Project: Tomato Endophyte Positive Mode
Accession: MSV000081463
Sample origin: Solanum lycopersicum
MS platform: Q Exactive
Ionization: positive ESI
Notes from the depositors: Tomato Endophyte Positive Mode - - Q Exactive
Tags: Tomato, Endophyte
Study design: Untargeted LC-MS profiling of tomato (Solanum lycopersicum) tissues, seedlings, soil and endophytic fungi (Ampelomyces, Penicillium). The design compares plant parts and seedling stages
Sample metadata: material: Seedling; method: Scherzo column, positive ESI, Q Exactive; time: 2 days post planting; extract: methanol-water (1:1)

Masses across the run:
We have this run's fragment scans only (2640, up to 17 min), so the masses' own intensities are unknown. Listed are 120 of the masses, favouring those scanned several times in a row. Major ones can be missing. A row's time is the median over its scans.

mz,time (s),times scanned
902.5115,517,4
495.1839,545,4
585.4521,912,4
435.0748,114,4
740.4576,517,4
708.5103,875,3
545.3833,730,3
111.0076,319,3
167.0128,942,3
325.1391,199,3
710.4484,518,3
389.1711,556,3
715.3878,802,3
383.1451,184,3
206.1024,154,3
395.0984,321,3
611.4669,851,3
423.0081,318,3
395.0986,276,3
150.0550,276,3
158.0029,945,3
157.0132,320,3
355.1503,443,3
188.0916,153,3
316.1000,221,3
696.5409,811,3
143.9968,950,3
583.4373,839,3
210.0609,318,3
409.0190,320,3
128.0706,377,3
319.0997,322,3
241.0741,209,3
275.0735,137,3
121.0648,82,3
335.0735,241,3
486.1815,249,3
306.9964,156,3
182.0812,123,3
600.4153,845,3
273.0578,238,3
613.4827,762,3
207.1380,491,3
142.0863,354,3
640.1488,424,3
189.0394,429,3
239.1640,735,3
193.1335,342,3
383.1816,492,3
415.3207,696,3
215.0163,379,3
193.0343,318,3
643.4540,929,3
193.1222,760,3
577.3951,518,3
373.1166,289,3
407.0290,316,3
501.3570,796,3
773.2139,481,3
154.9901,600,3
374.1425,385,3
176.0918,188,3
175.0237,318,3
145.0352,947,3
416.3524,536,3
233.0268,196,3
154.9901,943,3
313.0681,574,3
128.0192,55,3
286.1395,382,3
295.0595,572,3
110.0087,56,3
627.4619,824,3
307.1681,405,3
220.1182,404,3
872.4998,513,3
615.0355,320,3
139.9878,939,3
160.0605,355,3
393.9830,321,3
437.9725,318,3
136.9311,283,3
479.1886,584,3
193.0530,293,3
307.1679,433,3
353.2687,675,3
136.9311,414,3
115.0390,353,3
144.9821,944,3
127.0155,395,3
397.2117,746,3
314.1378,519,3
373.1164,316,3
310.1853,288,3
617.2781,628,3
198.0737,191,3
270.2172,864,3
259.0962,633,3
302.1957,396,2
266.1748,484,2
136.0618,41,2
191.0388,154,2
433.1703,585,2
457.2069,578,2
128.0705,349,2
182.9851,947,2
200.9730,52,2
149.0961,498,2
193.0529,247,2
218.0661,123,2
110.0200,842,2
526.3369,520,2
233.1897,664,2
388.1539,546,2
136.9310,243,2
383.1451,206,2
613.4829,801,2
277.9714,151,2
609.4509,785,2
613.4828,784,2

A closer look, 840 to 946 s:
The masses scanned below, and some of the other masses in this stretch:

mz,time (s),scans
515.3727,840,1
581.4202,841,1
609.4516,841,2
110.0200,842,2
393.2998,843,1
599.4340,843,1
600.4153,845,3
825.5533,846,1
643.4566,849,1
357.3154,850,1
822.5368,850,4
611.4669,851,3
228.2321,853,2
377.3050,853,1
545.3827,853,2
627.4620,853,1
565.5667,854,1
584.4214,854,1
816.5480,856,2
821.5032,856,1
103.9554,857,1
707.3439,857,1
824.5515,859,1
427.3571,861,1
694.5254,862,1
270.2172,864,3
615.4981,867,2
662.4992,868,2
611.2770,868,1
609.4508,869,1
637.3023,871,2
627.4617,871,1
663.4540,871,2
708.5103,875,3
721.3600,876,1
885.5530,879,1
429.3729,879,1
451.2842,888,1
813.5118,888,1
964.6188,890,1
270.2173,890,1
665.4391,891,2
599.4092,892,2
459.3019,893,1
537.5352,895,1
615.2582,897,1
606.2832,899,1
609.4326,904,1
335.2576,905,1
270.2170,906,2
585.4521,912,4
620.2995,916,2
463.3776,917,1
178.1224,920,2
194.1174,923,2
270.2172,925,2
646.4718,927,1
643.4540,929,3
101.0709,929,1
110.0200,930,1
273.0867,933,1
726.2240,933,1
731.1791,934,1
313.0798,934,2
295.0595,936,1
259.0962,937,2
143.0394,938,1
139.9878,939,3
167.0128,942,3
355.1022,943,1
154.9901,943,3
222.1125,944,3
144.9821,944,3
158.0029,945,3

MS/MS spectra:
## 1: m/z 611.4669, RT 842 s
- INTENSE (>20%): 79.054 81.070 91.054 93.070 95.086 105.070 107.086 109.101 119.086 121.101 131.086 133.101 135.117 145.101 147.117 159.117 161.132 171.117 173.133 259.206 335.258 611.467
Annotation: The ion is C39H63O5+. (p = 0.99).
Fragment ions:
611.467: precursor
335.258: C21H35O3+
259.206: C18H27O+
173.133: C13H17+
171.117: C13H15+
161.132: C12H17+
159.117: C12H15+
147.117: C11H15+
145.101: C11H13+
135.117: C10H15+
133.101: C10H13+
131.086: C10H11+
121.101: C9H13+
119.086: C9H11+
109.101: C8H13+
107.086: C8H11+
105.070: C8H9+
95.086: C7H11+
93.070: C7H9+
91.054: C7H7+
81.070: C6H9+
79.054: C6H7+

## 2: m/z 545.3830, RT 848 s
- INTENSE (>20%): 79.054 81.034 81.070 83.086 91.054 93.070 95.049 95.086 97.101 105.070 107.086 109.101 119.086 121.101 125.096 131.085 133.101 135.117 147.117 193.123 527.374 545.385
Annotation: The ion is C33H53O6+. (p = 0.94).
Fragment ions:
545.385: precursor
527.374: C33H51O5+ loss of H2O
193.123: C12H17O2+
147.117: C11H15+
135.117: C10H15+
133.101: C10H13+
131.085: C10H11+
125.096: C8H13O+
121.101: C9H13+
119.086: C9H11+
109.101: C8H13+
107.086: C8H11+
105.070: C8H9+
97.101: C7H13+
95.086: C7H11+
95.049: C6H7O+
93.070: C7H9+
91.054: C7H7+
83.086: C6H11+
81.070: C6H9+
81.034: C5H5O+
79.054: C6H7+

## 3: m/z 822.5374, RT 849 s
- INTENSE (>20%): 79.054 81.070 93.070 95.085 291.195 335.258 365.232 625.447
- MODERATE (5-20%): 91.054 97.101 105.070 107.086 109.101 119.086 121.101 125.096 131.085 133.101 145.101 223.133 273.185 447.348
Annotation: C45H76NO12+; most likely C45H72O12 as [M+NH4]+. No structure assigned. (p = 0.75).
Fragment ions:
625.447: C39H61O6+
447.348: C28H47O4+
365.232: C21H33O5+
335.258: C21H35O3+
291.195: C18H27O3+
273.185: C18H25O2+
223.133: C13H19O3+
145.101: C11H13+
133.101: C10H13+
131.085: C10H11+
125.096: C8H13O+
121.101: C9H13+
119.086: C9H11+
109.101: C8H13+
107.086: C8H11+
105.070: C8H9+
97.101: C7H13+
95.085: C7H11+
93.070: C7H9+
91.054: C7H7+
81.070: C6H9+
79.054: C6H7+

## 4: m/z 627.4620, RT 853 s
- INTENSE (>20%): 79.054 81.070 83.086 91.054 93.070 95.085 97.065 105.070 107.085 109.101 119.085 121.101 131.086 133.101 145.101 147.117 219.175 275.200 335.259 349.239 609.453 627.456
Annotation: Tentative composition C39H63O6+. (p = 0.76).
Fragment ions:
627.456: precursor
609.453: C39H61O5+ loss of H2O
349.239: C21H33O4+
335.259: C21H35O3+
275.200: C18H27O2+
219.175: C15H23O+
147.117: C11H15+
145.101: C11H13+
133.101: C10H13+
131.086: C10H11+
121.101: C9H13+
119.085: C9H11+
109.101: C8H13+
107.085: C8H11+
105.070: C8H9+
97.065: C6H9O+
95.085: C7H11+
93.070: C7H9+
91.054: C7H7+
83.086: C6H11+
81.070: C6H9+
79.054: C6H7+

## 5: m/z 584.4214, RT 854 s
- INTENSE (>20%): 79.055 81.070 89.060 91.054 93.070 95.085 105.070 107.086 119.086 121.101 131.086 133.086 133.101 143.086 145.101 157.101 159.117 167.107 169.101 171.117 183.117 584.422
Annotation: By mass alone: 171.117 C13H15+, 169.101 C13H13+, 159.117 C12H15+, 157.101 C12H13+, 145.101 C11H13+, 143.086 C11H11+, 133.101 C10H13+, 133.086 C6H13O3+, 131.086 C10H11+, 121.101 C9H13+, 119.086 C9H11+, 107.086 C8H11+, 105.070 C8H9+, 95.085 C7H11+, 93.070 C7H9+, 91.054 C7H7+, 89.060 C4H9O2+, 81.070 C6H9+, 79.055 C6H7+. Often a marker: 133.086 (polyethylene glycol unit), 91.054 (benzyl or tropylium), 89.060 (polyethylene glycol unit); isomers are possible.

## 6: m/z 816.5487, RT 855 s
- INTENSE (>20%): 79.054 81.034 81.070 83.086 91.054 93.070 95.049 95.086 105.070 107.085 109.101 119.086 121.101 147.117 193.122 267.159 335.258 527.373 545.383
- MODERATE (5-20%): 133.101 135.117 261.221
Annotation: By mass alone: 147.117 C11H15+, 135.117 C10H15+, 133.101 C10H13+, 121.101 C9H13+, 119.086 C9H11+, 109.101 C8H13+, 107.085 C8H11+, 105.070 C8H9+, 95.086 C7H11+, 95.049 C6H7O+, 93.070 C7H9+, 91.054 C7H7+, 83.086 C6H11+, 81.070 C6H9+, 81.034 C5H5O+, 79.054 C6H7+. Often a marker: 91.054 (benzyl or tropylium); isomers are possible.

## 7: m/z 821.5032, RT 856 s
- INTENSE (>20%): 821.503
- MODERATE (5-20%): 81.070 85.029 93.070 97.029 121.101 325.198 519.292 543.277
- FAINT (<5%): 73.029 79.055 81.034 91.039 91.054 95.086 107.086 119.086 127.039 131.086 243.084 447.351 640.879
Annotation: By mass alone: 131.086 C10H11+, 127.039 C6H7O3+, 121.101 C9H13+, 119.086 C9H11+, 107.086 C8H11+, 97.029 C5H5O2+, 95.086 C7H11+, 93.070 C7H9+, 91.054 C7H7+, 91.039 C3H7O3+, 85.029 C4H5O2+, 81.070 C6H9+, 81.034 C5H5O+, 79.055 C6H7+, 73.029 C3H5O2+. Often a marker: 91.054 (benzyl or tropylium); isomers are possible.

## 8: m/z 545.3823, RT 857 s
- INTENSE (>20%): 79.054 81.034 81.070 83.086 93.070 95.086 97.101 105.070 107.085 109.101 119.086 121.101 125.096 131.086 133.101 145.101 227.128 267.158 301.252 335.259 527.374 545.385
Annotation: The ion is C33H53O6+. (p = 0.94).
Fragment ions:
545.385: precursor
527.374: C33H51O5+ loss of H2O
335.259: C21H35O3+
301.252: C21H33O+
267.158: C15H23O4+
227.128: C12H19O4+
145.101: C11H13+
133.101: C10H13+
131.086: C10H11+
125.096: C8H13O+
121.101: C9H13+
119.086: C9H11+
109.101: C8H13+
107.085: C8H11+
105.070: C8H9+
97.101: C7H13+
95.086: C7H11+
93.070: C7H9+
83.086: C6H11+
81.070: C6H9+
81.034: C5H5O+
79.054: C6H7+

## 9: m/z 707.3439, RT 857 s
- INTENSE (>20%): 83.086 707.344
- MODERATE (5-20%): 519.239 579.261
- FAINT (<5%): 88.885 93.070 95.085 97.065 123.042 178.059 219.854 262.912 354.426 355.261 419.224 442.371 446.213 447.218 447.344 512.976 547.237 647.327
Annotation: By mass alone: 83.086 C6H11+. Candidate ion formulas, none certain: C31H56NaO16+ 0.10.

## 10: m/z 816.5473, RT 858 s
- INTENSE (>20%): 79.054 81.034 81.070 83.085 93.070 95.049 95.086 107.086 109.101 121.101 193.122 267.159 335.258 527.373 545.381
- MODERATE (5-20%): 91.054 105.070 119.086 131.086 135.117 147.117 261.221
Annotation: By mass alone: 147.117 C11H15+, 135.117 C10H15+, 131.086 C10H11+, 121.101 C9H13+, 119.086 C9H11+, 109.101 C8H13+, 107.086 C8H11+, 105.070 C8H9+, 95.086 C7H11+, 95.049 C6H7O+, 93.070 C7H9+, 91.054 C7H7+, 83.085 C6H11+, 81.070 C6H9+, 81.034 C5H5O+, 79.054 C6H7+. Often a marker: 91.054 (benzyl or tropylium); isomers are possible.

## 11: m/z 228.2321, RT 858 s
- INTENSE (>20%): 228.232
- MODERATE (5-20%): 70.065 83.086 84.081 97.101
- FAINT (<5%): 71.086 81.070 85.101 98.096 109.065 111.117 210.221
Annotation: C14H30NO+; most likely C14H29NO as [M+H]+. No structure assigned. (p = 0.97).
Candidates for C14H29NO [M+H]+, with the chance of each:
0.15 N-tetradecylidenehydroxylamine, CCCCCCCCCCCCCC=NO
0.85 none of these
Fragment ions:
228.232: precursor
210.221: C14H28N+ loss of H2O
111.117: C8H15+
98.096: C6H12N+
97.101: C7H13+
85.101: C6H13+
84.081: C5H10N+
83.086: C6H11+
81.070: C6H9+
71.086: C5H11+
70.065: C4H8N+

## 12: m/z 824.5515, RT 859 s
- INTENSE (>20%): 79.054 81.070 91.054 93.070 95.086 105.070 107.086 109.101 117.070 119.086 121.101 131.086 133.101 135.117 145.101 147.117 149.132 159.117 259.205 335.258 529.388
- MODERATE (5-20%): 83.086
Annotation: By mass alone: 159.117 C12H15+, 149.132 C11H17+, 147.117 C11H15+, 145.101 C11H13+, 135.117 C10H15+, 133.101 C10H13+, 131.086 C10H11+, 121.101 C9H13+, 119.086 C9H11+, 117.070 C9H9+, 109.101 C8H13+, 107.086 C8H11+, 105.070 C8H9+, 95.086 C7H11+, 93.070 C7H9+, 91.054 C7H7+, 83.086 C6H11+, 81.070 C6H9+, 79.054 C6H7+. Often a marker: 91.054 (benzyl or tropylium); isomers are possible.

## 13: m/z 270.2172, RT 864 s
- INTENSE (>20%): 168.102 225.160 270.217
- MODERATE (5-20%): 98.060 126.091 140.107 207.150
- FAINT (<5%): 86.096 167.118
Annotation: C14H28N3O2+; most likely C14H27N3O2 as [M+H]+. No structure assigned. (p = 0.90).
Fragment ions:
270.217: precursor
225.160: C12H21N2O2+ loss of C2H7N
207.150: C12H19N2O+
168.102: C9H14NO2+
167.118: C9H15N2O+
140.107: C8H14NO+
126.091: C7H12NO+
98.060: C5H8NO+
86.096: C5H12N+

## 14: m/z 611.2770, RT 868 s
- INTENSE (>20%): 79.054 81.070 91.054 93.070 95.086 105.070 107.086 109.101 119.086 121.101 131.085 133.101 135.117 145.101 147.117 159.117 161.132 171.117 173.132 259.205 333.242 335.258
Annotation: By mass alone: 173.132 C13H17+, 171.117 C13H15+, 161.132 C12H17+, 159.117 C12H15+, 147.117 C11H15+, 145.101 C11H13+, 135.117 C10H15+, 133.101 C10H13+, 131.085 C10H11+, 121.101 C9H13+, 119.086 C9H11+, 109.101 C8H13+, 107.086 C8H11+, 105.070 C8H9+, 95.086 C7H11+, 93.070 C7H9+, 91.054 C7H7+, 81.070 C6H9+, 79.054 C6H7+. Often a marker: 91.054 (benzyl or tropylium); isomers are possible. Candidate ion formulas, none certain: C24H43N4O14+ 0.22; C34H44O8P+ 0.21.

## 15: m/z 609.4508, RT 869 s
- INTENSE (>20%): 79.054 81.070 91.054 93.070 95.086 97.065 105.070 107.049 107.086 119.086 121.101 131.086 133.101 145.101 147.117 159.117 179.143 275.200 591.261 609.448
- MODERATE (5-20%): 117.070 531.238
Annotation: The ion is C39H61O5+. (p = 0.93).
Fragment ions:
609.448: precursor
275.200: C18H27O2+
179.143: C12H19O+
159.117: C12H15+
147.117: C11H15+
145.101: C11H13+
133.101: C10H13+
131.086: C10H11+
121.101: C9H13+
119.086: C9H11+
117.070: C9H9+
107.086: C8H11+
107.049: C7H7O+
105.070: C8H9+
97.065: C6H9O+
95.086: C7H11+
93.070: C7H9+
91.054: C7H7+
81.070: C6H9+
79.054: C6H7+

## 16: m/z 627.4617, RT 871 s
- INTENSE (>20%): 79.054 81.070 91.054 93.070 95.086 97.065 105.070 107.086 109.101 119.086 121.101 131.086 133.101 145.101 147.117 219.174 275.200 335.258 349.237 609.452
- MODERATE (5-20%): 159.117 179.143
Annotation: C39H63O6+; most likely C39H62O6 as [M+H]+. No structure assigned. (p = 0.70).
Fragment ions:
609.452: C39H61O5+ loss of H2O
349.237: C21H33O4+
335.258: C21H35O3+
275.200: C18H27O2+
219.174: C15H23O+
179.143: C12H19O+
159.117: C12H15+
147.117: C11H15+
145.101: C11H13+
133.101: C10H13+
131.086: C10H11+
121.101: C9H13+
119.086: C9H11+
109.101: C8H13+
107.086: C8H11+
105.070: C8H9+
97.065: C6H9O+
95.086: C7H11+
93.070: C7H9+
91.054: C7H7+
81.070: C6H9+
79.054: C6H7+

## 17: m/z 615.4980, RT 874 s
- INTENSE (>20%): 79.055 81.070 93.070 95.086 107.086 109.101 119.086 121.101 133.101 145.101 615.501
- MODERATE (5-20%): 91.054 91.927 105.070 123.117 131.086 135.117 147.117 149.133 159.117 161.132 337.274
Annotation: The ion is C39H67O5+. (p = 0.99). Likely class: Glycerolipids.
Fragment ions:
615.501: precursor
337.274: C21H37O3+
161.132: C12H17+
159.117: C12H15+
149.133: C11H17+
147.117: C11H15+
145.101: C11H13+
135.117: C10H15+
133.101: C10H13+
131.086: C10H11+
123.117: C9H15+
121.101: C9H13+
119.086: C9H11+
109.101: C8H13+
107.086: C8H11+
105.070: C8H9+
95.086: C7H11+
93.070: C7H9+
91.054: C7H7+
81.070: C6H9+
79.055: C6H7+

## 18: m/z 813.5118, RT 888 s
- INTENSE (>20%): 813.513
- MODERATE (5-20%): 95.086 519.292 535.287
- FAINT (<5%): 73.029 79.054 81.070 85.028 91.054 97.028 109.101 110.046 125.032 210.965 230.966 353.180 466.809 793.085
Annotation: Tentative composition C45H74NaO11+. (p = 0.54).
Fragment ions:
813.513: precursor
535.287: C27H44NaO9+
519.292: C27H44NaO8+
353.180: C15H29O9+
109.101: C8H13+
97.028: C5H5O2+
95.086: C7H11+
91.054: C7H7+
85.028: C4H5O2+
81.070: C6H9+
79.054: C6H7+
73.029: C3H5O2+

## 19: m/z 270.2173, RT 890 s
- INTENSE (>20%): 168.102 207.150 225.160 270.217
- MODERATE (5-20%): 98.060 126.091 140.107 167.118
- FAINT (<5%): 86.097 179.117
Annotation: C14H28N3O2+; most likely C14H27N3O2 as [M+H]+. No structure assigned. (p = 0.90).
Fragment ions:
270.217: precursor
225.160: C12H21N2O2+ loss of C2H7N
207.150: C12H19N2O+
168.102: C9H14NO2+
167.118: C9H15N2O+
140.107: C8H14NO+
126.091: C7H12NO+
98.060: C5H8NO+

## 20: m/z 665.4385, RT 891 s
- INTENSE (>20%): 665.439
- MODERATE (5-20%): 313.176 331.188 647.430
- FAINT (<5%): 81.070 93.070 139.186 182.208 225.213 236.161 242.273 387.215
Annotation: Best formula C34H65O10P as [M+H]+; not identified further.
Fragment ions:
665.439: precursor
647.430: C34H64O9P+ loss of H2O
387.215: C16H36O8P+
331.188: C13H32O7P+
313.176: C13H30O6P+
93.070: C7H9+
81.070: C6H9+

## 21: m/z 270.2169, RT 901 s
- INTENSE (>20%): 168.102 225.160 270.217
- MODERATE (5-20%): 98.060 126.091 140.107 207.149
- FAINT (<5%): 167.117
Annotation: C14H28N3O2+; most likely C14H27N3O2 as [M+H]+. No structure assigned. (p = 0.90).
Fragment ions:
270.217: precursor
225.160: C12H21N2O2+ loss of C2H7N
207.149: C12H19N2O+
168.102: C9H14NO2+
140.107: C8H14NO+
126.091: C7H12NO+
98.060: C5H8NO+

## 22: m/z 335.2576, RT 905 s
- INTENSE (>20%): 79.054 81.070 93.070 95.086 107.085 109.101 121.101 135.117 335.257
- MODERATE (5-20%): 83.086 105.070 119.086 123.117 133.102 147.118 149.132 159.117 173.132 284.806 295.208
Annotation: The ion is C21H35O3+. (p = 1.00).
Fragment ions:
335.257: precursor
173.132: C13H17+
159.117: C12H15+
149.132: C11H17+
147.118: C11H15+
135.117: C10H15+
133.102: C10H13+
123.117: C9H15+
121.101: C9H13+
119.086: C9H11+
109.101: C8H13+
107.085: C8H11+
105.070: C8H9+
95.086: C7H11+
93.070: C7H9+
83.086: C6H11+
81.070: C6H9+
79.054: C6H7+

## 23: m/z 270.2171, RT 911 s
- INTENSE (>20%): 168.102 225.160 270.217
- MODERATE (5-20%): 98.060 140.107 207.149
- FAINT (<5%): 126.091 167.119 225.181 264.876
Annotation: C14H28N3O2+; most likely C14H27N3O2 as [M+H]+. No structure assigned. (p = 0.90).
Fragment ions:
270.217: precursor
225.160: C12H21N2O2+ loss of C2H7N
207.149: C12H19N2O+
168.102: C9H14NO2+
140.107: C8H14NO+
98.060: C5H8NO+

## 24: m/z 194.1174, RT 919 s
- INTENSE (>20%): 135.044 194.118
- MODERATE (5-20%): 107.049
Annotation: The ion is C11H16NO2+. (p = 0.99).
Fragment ions:
194.118: precursor
135.044: C8H7O2+ loss of C3H9N
107.049: C7H7O+ loss of C4H9NO

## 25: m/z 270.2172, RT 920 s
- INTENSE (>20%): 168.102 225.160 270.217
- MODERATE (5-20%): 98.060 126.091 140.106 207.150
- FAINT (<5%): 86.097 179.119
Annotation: C14H28N3O2+; most likely C14H27N3O2 as [M+H]+. No structure assigned. (p = 0.90).
Fragment ions:
270.217: precursor
225.160: C12H21N2O2+ loss of C2H7N
207.150: C12H19N2O+
168.102: C9H14NO2+
140.106: C8H14NO+
126.091: C7H12NO+
98.060: C5H8NO+

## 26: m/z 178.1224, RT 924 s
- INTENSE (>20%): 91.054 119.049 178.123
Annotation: The ion is C11H16NO+. (p = 1.00).
Candidates for C11H16NO [M]+, with the chance of each:
0.28 trimethyl(phenacyl)azanium, C[N+](C)(C)CC(=O)c1ccccc1
0.18 (2-formylphenyl)methyl-trimethylazanium, C[N+](C)(C)Cc1ccccc1C=O
0.13 [(E)-2-(4-hydroxyphenyl)ethenyl]-trimethylazanium, C[N+](C)(C)C=Cc1ccc(O)cc1
0.05 trimethyl-(4-methylbenzoyl)azanium, Cc1ccc(C(=O)[N+](C)(C)C)cc1
0.36 none of these
Fragment ions:
178.123: precursor
119.049: C8H7O+ loss of C3H9N
91.054: C7H7+ loss of C4H9NO

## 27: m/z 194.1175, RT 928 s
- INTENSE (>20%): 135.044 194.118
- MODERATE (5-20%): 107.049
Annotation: The ion is C11H16NO2+. (p = 0.99).
Fragment ions:
194.118: precursor
135.044: C8H7O2+ loss of C3H9N
107.049: C7H7O+ loss of C4H9NO

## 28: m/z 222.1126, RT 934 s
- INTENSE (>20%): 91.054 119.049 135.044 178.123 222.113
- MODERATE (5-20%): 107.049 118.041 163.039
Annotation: The ion is C12H16NO3+. (p = 1.00).
Fragment ions:
222.113: precursor
178.123: C11H16NO+ loss of CO2
163.039: C9H7O3+ loss of C3H9N
135.044: C8H7O2+ loss of C4H9NO
119.049: C8H7O+
118.041: C8H6O+•
107.049: C7H7O+
91.054: C7H7+

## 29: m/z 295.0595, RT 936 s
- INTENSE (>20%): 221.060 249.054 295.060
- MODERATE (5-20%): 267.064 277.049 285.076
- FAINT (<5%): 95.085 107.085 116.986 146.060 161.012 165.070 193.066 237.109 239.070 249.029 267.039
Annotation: The ion is C17H11O5+. (p = 0.97).
Candidates for C17H12O6 [M+H-H2O]+, with the chance of each:
0.06 O=C(O)C=Cc1cc(O)c2c(c1)C=Cc1cc(O)c(O)cc1O2
0.05 O=C(O)c1cc(-c2ccc(O)c(O)c2)c2cc(O)c(O)cc2c1
0.89 none of these
Fragment ions:
295.060: precursor
277.049: C17H9O4+ loss of H2O
267.064: C16H11O4+ loss of CO
249.054: C16H9O3+ loss of CH2O2
239.070: C15H11O3+ loss of C2O2
221.060: C15H9O2+ loss of C2H2O3
165.070: C13H9+

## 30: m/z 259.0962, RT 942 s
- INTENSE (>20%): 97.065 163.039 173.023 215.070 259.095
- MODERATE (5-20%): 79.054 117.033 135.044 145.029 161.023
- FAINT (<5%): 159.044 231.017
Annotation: The ion is C15H15O4+. (p = 0.99).
Fragment ions:
259.095: precursor
215.070: C13H11O3+ loss of C2H4O
163.039: C9H7O3+ loss of C6H8O
161.023: C9H5O3+ loss of C6H10O
159.044: C10H7O2+
145.029: C9H5O2+
135.044: C8H7O2+
117.033: C8H5O+
97.065: C6H9O+
79.054: C6H7+

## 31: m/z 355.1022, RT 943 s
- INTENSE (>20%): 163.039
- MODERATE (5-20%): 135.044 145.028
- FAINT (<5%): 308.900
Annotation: Chlorogenic Acid, C16H18O9, [M+H]+, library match (level 2). SMILES O=C(C=Cc1ccc(O)c(O)c1)OC1CC(O)(C(=O)O)CC(O)C1O The isomer Cryptochlorogenic acid (O=C(C=Cc1ccc(O)c(O)c1)OC1C(O)CC(O)(C(=O)O)CC1O) fits about as well. Compound class: Organic oxygen compounds > Organooxygen compounds.
Fragment ions:
163.039: C9H7O3+
145.028: C9H5O2+
135.044: C8H7O2+

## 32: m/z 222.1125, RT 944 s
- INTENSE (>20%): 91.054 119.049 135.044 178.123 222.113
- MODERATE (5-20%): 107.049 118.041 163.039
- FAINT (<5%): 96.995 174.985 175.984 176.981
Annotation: The ion is C12H16NO3+. (p = 1.00).
Fragment ions:
222.113: precursor
178.123: C11H16NO+ loss of CO2
163.039: C9H7O3+ loss of C3H9N
135.044: C8H7O2+ loss of C4H9NO
119.049: C8H7O+
118.041: C8H6O+•
107.049: C7H7O+
91.054: C7H7+

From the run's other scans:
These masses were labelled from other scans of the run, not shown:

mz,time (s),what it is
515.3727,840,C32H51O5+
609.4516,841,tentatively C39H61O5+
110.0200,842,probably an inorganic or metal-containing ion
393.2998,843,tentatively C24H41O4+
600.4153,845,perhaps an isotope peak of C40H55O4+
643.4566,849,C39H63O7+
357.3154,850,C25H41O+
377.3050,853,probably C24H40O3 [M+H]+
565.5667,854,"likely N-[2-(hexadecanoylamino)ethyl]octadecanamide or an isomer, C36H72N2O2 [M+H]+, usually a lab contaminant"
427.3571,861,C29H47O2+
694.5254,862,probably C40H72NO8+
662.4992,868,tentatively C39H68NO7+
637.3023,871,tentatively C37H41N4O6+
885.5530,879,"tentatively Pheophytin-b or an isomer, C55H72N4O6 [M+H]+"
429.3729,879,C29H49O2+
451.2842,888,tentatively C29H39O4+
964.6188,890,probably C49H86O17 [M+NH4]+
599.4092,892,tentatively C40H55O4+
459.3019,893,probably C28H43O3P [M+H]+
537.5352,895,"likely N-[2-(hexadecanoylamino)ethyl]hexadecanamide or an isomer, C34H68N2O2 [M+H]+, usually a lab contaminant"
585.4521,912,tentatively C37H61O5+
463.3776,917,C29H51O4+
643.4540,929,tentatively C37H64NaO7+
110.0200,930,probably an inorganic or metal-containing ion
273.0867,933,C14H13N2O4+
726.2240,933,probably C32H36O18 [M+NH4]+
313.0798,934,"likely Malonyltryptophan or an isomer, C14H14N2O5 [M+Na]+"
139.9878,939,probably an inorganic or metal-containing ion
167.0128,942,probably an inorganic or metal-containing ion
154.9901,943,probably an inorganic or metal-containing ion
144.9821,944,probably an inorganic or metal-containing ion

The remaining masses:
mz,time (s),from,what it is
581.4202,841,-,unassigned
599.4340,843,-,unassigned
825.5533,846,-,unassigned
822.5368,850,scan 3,probably C45H72O12 [M+NH4]+
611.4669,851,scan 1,C39H63O5+
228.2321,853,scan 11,probably C14H29NO [M+H]+
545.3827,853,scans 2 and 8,C33H53O6+
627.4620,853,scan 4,tentatively C39H63O6+
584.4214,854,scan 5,unassigned
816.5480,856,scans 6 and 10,unassigned
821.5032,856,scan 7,unassigned
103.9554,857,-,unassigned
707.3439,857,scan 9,unassigned
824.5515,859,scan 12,unassigned
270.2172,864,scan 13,probably C14H27N3O2 [M+H]+
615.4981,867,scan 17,C39H67O5+
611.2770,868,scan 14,unassigned
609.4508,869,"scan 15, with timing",probably [M+H-H2O]+ of the molecule that gives 627.4617 (C39H62O6)
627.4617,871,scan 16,probably C39H62O6 [M+H]+
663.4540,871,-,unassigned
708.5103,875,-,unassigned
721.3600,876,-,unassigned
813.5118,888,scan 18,tentatively C45H74NaO11+
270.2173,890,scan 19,probably C14H27N3O2 [M+H]+
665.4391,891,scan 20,probably C34H65O10P [M+H]+
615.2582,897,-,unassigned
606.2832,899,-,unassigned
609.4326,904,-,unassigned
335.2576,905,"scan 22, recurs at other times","C21H35O3+ (perhaps background, or a peak's tail)"
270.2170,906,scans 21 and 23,probably C14H27N3O2 [M+H]+
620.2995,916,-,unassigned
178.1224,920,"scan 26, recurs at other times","C11H16NO+ (perhaps background, or a peak's tail)"
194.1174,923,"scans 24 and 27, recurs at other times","C11H16NO2+ (perhaps background, or a peak's tail)"
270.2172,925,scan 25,probably C14H27N3O2 [M+H]+
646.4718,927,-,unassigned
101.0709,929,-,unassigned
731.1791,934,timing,probably [M+Na]+ of the molecule that gives 726.2240 (C32H36O18)
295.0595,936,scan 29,C17H11O5+
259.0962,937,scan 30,C15H15O4+
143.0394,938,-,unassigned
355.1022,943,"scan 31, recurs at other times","putatively Chlorogenic Acid or an isomer, C16H18O9 [M+H]+ (perhaps background, or a peak's tail)"
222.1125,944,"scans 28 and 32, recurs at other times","C12H16NO3+ (perhaps background, or a peak's tail)"
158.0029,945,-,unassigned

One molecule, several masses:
- At 871 s, 2 masses probably come from one molecule, C39H62O6: 627.4617 [M+H]+ and 609.4508 [M+H-H2O]+.
- At 933 s, 2 masses probably come from one molecule, C32H36O18: 726.2240 [M+NH4]+ and 731.1791 [M+Na]+.